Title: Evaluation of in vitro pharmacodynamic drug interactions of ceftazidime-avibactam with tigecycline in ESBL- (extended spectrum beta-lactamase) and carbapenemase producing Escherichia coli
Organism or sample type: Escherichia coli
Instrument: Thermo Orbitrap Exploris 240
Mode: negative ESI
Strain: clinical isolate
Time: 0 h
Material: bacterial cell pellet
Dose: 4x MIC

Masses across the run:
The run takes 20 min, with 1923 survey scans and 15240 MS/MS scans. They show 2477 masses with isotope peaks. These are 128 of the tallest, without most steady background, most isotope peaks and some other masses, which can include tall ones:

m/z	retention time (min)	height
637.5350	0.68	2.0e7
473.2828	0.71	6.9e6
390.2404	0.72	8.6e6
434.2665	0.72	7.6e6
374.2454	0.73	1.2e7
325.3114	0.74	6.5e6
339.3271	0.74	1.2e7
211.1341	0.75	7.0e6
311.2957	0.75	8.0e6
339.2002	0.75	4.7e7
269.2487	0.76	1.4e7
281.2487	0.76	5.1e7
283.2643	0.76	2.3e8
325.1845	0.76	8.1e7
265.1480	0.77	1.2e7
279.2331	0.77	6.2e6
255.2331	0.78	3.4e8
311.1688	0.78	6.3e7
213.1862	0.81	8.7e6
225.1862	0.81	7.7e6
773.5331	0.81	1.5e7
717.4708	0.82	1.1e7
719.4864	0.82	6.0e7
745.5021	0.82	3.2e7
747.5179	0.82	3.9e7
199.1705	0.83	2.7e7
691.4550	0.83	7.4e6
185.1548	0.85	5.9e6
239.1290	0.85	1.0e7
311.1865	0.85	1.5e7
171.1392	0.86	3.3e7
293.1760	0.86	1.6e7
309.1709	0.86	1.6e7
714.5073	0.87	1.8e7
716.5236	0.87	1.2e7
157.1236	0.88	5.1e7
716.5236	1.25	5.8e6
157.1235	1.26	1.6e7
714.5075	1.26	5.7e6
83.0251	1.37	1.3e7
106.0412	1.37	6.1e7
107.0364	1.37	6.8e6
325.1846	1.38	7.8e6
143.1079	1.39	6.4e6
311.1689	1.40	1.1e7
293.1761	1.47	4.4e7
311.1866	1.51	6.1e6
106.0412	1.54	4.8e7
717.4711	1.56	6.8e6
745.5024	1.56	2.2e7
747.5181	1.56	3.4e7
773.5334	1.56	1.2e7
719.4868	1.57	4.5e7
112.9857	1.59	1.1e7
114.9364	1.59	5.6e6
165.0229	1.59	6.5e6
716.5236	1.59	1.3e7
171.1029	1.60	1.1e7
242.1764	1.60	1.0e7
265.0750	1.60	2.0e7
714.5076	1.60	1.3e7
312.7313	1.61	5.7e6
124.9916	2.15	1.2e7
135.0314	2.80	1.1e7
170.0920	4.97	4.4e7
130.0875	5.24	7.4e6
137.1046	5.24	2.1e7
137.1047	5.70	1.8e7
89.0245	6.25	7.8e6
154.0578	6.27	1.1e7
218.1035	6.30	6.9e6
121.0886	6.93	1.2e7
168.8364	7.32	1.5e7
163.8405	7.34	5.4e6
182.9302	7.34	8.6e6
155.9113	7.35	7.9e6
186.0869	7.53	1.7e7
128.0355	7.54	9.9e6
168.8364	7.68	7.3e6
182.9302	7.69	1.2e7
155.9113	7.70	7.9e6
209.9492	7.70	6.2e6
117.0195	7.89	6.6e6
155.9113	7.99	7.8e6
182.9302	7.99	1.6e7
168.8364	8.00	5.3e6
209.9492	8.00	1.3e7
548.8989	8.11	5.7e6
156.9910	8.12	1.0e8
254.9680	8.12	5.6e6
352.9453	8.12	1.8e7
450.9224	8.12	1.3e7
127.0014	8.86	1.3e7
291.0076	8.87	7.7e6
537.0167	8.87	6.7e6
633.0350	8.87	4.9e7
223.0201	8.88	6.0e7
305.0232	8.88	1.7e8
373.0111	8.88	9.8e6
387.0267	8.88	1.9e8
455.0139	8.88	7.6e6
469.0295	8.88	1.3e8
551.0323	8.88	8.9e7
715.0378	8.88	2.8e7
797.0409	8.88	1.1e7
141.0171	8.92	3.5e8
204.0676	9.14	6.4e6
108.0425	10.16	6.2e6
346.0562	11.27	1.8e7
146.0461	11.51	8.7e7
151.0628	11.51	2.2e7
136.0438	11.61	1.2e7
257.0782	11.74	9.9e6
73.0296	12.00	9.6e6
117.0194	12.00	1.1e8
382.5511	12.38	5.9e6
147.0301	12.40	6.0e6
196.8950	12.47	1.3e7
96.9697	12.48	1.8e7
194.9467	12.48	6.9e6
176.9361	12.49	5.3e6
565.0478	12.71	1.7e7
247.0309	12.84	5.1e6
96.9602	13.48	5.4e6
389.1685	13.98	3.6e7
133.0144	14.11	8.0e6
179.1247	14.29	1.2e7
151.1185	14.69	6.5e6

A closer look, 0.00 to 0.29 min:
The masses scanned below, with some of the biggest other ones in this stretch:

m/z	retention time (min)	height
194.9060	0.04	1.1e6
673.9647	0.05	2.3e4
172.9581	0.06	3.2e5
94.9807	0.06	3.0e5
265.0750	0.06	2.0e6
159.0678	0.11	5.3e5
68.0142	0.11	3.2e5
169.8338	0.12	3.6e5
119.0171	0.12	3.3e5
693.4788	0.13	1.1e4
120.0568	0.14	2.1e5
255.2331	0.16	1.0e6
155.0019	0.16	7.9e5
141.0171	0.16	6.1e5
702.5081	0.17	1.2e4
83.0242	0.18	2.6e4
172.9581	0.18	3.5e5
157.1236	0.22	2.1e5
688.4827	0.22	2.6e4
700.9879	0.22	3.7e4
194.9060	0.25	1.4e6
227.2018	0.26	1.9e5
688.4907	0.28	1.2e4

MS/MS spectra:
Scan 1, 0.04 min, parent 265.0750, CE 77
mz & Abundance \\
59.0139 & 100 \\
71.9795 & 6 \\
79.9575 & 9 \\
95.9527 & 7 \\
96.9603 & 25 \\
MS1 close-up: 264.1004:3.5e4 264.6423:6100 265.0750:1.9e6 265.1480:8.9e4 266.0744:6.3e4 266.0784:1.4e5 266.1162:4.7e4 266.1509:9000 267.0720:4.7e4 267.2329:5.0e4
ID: Tentative composition C10H17O6S-. This scan alone may not settle the call.
Assigned peaks: 59.0139: C2H3O2-; 96.9603: HO4S- (loss of C10H16O2)

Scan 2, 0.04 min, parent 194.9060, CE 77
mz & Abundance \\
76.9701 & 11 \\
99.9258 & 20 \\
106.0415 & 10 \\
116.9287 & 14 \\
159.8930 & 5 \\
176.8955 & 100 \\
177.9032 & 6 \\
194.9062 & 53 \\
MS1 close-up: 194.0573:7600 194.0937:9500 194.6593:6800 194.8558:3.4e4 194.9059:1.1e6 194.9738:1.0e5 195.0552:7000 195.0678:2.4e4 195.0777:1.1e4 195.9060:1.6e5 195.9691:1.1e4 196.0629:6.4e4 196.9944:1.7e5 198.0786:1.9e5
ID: Likely inorganic or metal-containing ion.

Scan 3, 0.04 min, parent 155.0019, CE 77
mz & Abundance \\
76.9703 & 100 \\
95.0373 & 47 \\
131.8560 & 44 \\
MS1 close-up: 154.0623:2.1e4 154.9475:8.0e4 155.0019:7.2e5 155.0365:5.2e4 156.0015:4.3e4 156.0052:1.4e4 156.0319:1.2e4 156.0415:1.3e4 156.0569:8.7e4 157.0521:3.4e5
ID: Tentative composition C3H7O5S-. This scan alone may not settle the call.
Assigned peaks: 76.9703: CHO2S- (loss of C2H6O3)

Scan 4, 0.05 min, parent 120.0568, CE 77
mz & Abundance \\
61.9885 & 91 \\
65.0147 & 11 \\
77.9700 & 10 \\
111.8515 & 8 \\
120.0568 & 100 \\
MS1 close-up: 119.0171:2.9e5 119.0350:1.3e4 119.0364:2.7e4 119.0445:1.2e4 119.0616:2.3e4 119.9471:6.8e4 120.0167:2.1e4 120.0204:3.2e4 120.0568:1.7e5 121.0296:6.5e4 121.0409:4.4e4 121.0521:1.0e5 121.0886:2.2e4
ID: Ion formula C6H6N3-; adduct and structure open. This scan alone may not settle the call.

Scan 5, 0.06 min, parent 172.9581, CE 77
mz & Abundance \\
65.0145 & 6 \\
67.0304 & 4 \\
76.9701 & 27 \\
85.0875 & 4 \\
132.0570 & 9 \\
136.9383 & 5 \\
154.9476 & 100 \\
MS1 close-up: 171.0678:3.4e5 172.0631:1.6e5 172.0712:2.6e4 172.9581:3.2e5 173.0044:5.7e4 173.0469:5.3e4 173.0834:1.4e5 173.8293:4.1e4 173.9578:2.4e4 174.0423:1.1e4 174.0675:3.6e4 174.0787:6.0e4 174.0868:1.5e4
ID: Ion formula C2H5O5S2-; adduct and structure open. This scan alone may not settle the call.
Assigned peaks: 76.9701: CHO2S- (loss of CH4O3S); 136.9383: C2HO3S2- (loss of 2 H2O); 154.9476: C2H3O4S2- (loss of H2O)

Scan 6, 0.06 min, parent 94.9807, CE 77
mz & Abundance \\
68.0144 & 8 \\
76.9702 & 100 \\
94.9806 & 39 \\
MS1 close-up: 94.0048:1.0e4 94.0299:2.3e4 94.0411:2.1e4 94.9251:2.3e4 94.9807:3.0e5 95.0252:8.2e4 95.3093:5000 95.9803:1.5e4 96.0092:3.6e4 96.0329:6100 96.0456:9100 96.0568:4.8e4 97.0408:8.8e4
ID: Ion formula CH3O3S-; adduct and structure open. This scan alone may not settle the call.
Assigned peaks: 76.9702: CHO2S- (loss of H2O); 94.9806: CH3O3S- (precursor)
Chance of each structure for CH4O3S [M-H]-: Methanesulfonic acid, CS(=O)(=O)O (22%); C=S(=O)(O)O (5%); hydroxymethanesulfinic acid, O=S(O)CO (3%); not listed (70%)

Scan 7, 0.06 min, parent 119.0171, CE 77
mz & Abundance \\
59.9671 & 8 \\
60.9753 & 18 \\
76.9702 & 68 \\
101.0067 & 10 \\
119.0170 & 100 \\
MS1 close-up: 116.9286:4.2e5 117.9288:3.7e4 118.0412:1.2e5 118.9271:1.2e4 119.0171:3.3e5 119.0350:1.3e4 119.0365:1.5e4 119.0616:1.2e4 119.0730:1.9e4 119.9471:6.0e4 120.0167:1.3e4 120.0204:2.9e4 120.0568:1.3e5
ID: Tentative composition C4H7O2S-. Class: Sulfonyls.
Assigned peaks: 60.9753: CHOS- (loss of C3H6O); 76.9702: CHO2S- (loss of C3H6); 101.0067: C4H5OS- (loss of H2O); 119.0170: C4H7O2S- (precursor)

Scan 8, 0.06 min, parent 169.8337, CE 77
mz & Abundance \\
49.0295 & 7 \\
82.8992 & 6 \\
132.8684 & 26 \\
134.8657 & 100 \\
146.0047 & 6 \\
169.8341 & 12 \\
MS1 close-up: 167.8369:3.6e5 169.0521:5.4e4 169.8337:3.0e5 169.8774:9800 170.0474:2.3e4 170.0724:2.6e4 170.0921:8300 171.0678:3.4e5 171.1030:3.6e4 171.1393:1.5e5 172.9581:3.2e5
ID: Likely inorganic or metal-containing ion. This scan alone may not settle the call.

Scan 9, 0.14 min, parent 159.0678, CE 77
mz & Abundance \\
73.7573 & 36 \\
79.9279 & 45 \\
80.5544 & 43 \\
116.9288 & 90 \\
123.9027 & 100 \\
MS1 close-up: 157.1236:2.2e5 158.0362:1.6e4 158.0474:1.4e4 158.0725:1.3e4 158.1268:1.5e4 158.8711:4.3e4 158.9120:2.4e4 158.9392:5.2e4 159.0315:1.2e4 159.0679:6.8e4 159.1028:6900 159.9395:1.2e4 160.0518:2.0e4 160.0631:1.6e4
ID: Tentative composition C8H7N4-. Much of the strong signal is not assigned to this ion. The spectrum may be mixed.

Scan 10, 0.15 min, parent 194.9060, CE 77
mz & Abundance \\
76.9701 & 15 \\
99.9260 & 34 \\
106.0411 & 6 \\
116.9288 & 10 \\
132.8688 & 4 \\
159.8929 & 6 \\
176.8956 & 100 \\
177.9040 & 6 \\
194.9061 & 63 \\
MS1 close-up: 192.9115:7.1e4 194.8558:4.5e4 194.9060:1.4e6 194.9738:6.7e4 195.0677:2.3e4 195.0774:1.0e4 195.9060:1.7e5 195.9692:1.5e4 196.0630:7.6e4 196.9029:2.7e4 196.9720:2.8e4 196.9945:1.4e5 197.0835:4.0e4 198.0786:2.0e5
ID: Likely inorganic or metal-containing ion.

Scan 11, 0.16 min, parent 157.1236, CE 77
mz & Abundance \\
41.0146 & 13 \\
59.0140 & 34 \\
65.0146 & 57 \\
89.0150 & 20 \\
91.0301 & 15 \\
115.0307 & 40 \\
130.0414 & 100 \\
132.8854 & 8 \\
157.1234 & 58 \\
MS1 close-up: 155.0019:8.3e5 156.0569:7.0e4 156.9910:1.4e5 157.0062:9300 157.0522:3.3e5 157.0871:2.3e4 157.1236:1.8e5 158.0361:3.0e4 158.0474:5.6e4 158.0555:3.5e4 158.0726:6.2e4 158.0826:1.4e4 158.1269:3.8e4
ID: Ion C9H17O2-, likely [M-H]- of C9H18O2; structure open. Much of the strong signal is not assigned to this ion. The spectrum may be mixed.

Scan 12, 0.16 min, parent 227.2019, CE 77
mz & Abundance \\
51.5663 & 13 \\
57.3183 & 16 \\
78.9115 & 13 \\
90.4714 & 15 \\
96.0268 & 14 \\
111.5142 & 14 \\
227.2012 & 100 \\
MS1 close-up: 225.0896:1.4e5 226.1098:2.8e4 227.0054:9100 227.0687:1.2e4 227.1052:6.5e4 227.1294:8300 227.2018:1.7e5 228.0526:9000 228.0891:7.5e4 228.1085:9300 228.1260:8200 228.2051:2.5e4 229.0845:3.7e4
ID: Ion formula C14H27O2-; adduct and structure open. This scan alone may not settle the call.

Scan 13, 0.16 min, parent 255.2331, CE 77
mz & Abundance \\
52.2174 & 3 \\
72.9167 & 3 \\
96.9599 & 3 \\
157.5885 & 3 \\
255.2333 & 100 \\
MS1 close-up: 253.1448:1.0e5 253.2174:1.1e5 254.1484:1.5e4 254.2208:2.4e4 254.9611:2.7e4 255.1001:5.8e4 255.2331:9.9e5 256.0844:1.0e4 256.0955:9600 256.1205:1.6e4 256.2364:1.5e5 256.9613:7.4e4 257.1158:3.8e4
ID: Ion formula C16H31O2-; adduct and structure open. This scan alone may not settle the call.

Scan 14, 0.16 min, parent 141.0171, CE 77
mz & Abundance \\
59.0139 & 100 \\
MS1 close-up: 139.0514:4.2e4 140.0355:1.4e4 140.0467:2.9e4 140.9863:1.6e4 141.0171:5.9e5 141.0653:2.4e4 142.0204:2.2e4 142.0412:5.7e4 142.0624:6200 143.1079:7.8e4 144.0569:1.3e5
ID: Tentative composition C4H6NaO4-. This ion alone may not settle the call.
Assigned peaks: 59.0139: C2H3O2- (loss of C2H3NaO2)

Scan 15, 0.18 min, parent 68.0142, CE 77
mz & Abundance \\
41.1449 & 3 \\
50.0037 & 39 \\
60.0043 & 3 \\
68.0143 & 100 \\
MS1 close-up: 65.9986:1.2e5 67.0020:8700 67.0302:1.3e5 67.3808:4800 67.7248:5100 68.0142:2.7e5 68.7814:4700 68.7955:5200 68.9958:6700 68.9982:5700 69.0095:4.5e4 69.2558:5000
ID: Ion C3H2NO-, likely [M-H]- of C3H3NO; structure open.
Assigned peaks: 50.0037: C3N- (loss of H2O); 68.0143: C3H2NO- (precursor)

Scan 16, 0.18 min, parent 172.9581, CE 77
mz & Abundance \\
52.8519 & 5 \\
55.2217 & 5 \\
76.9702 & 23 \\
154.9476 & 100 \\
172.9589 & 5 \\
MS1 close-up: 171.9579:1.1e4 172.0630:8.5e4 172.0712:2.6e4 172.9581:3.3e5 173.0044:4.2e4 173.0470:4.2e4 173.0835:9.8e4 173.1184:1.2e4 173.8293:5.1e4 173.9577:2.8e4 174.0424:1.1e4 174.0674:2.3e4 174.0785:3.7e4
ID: Ion formula C2H5O5S2-; adduct and structure open. This scan alone may not settle the call.
Assigned peaks: 76.9702: CHO2S- (loss of CH4O3S); 154.9476: C2H3O4S2- (loss of H2O); 172.9589: C2H5O5S2- (precursor)

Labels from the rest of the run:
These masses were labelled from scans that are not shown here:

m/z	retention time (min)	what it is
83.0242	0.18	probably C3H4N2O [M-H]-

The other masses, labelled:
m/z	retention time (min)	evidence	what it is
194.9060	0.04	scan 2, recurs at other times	probably an inorganic or metal-containing ion (perhaps background, or a peak's tail)
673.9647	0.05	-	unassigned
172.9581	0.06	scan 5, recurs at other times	probably C2H5O5S2- (perhaps background, or a peak's tail)
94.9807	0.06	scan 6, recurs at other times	probably CH3O3S- (perhaps background, or a peak's tail)
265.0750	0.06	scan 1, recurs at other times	tentatively C10H17O6S- (perhaps background, or a peak's tail)
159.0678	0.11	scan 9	tentatively C8H7N4- (the spectrum may be mixed)
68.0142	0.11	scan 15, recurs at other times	probably C3H3NO [M-H]- (perhaps background, or a peak's tail)
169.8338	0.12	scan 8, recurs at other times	probably an inorganic or metal-containing ion (perhaps background, or a peak's tail)
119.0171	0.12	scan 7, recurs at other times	tentatively C4H7O2S- (perhaps background, or a peak's tail)
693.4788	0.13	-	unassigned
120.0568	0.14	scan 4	probably C6H6N3-
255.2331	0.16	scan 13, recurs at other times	probably C16H31O2- (perhaps background, or a peak's tail)
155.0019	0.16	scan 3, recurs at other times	tentatively C3H7O5S- (perhaps background, or a peak's tail)
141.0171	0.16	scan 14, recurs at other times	tentatively C4H6NaO4- (perhaps background, or a peak's tail)
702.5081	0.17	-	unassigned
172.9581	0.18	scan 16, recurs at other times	probably C2H5O5S2- (perhaps background, or a peak's tail)
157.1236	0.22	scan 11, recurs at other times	probably C9H18O2 [M-H]- (the spectrum may be mixed) (perhaps background, or a peak's tail)
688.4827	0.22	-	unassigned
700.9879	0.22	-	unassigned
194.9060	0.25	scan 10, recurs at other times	probably an inorganic or metal-containing ion (perhaps background, or a peak's tail)
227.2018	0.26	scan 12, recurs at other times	probably C14H27O2- (perhaps background, or a peak's tail)
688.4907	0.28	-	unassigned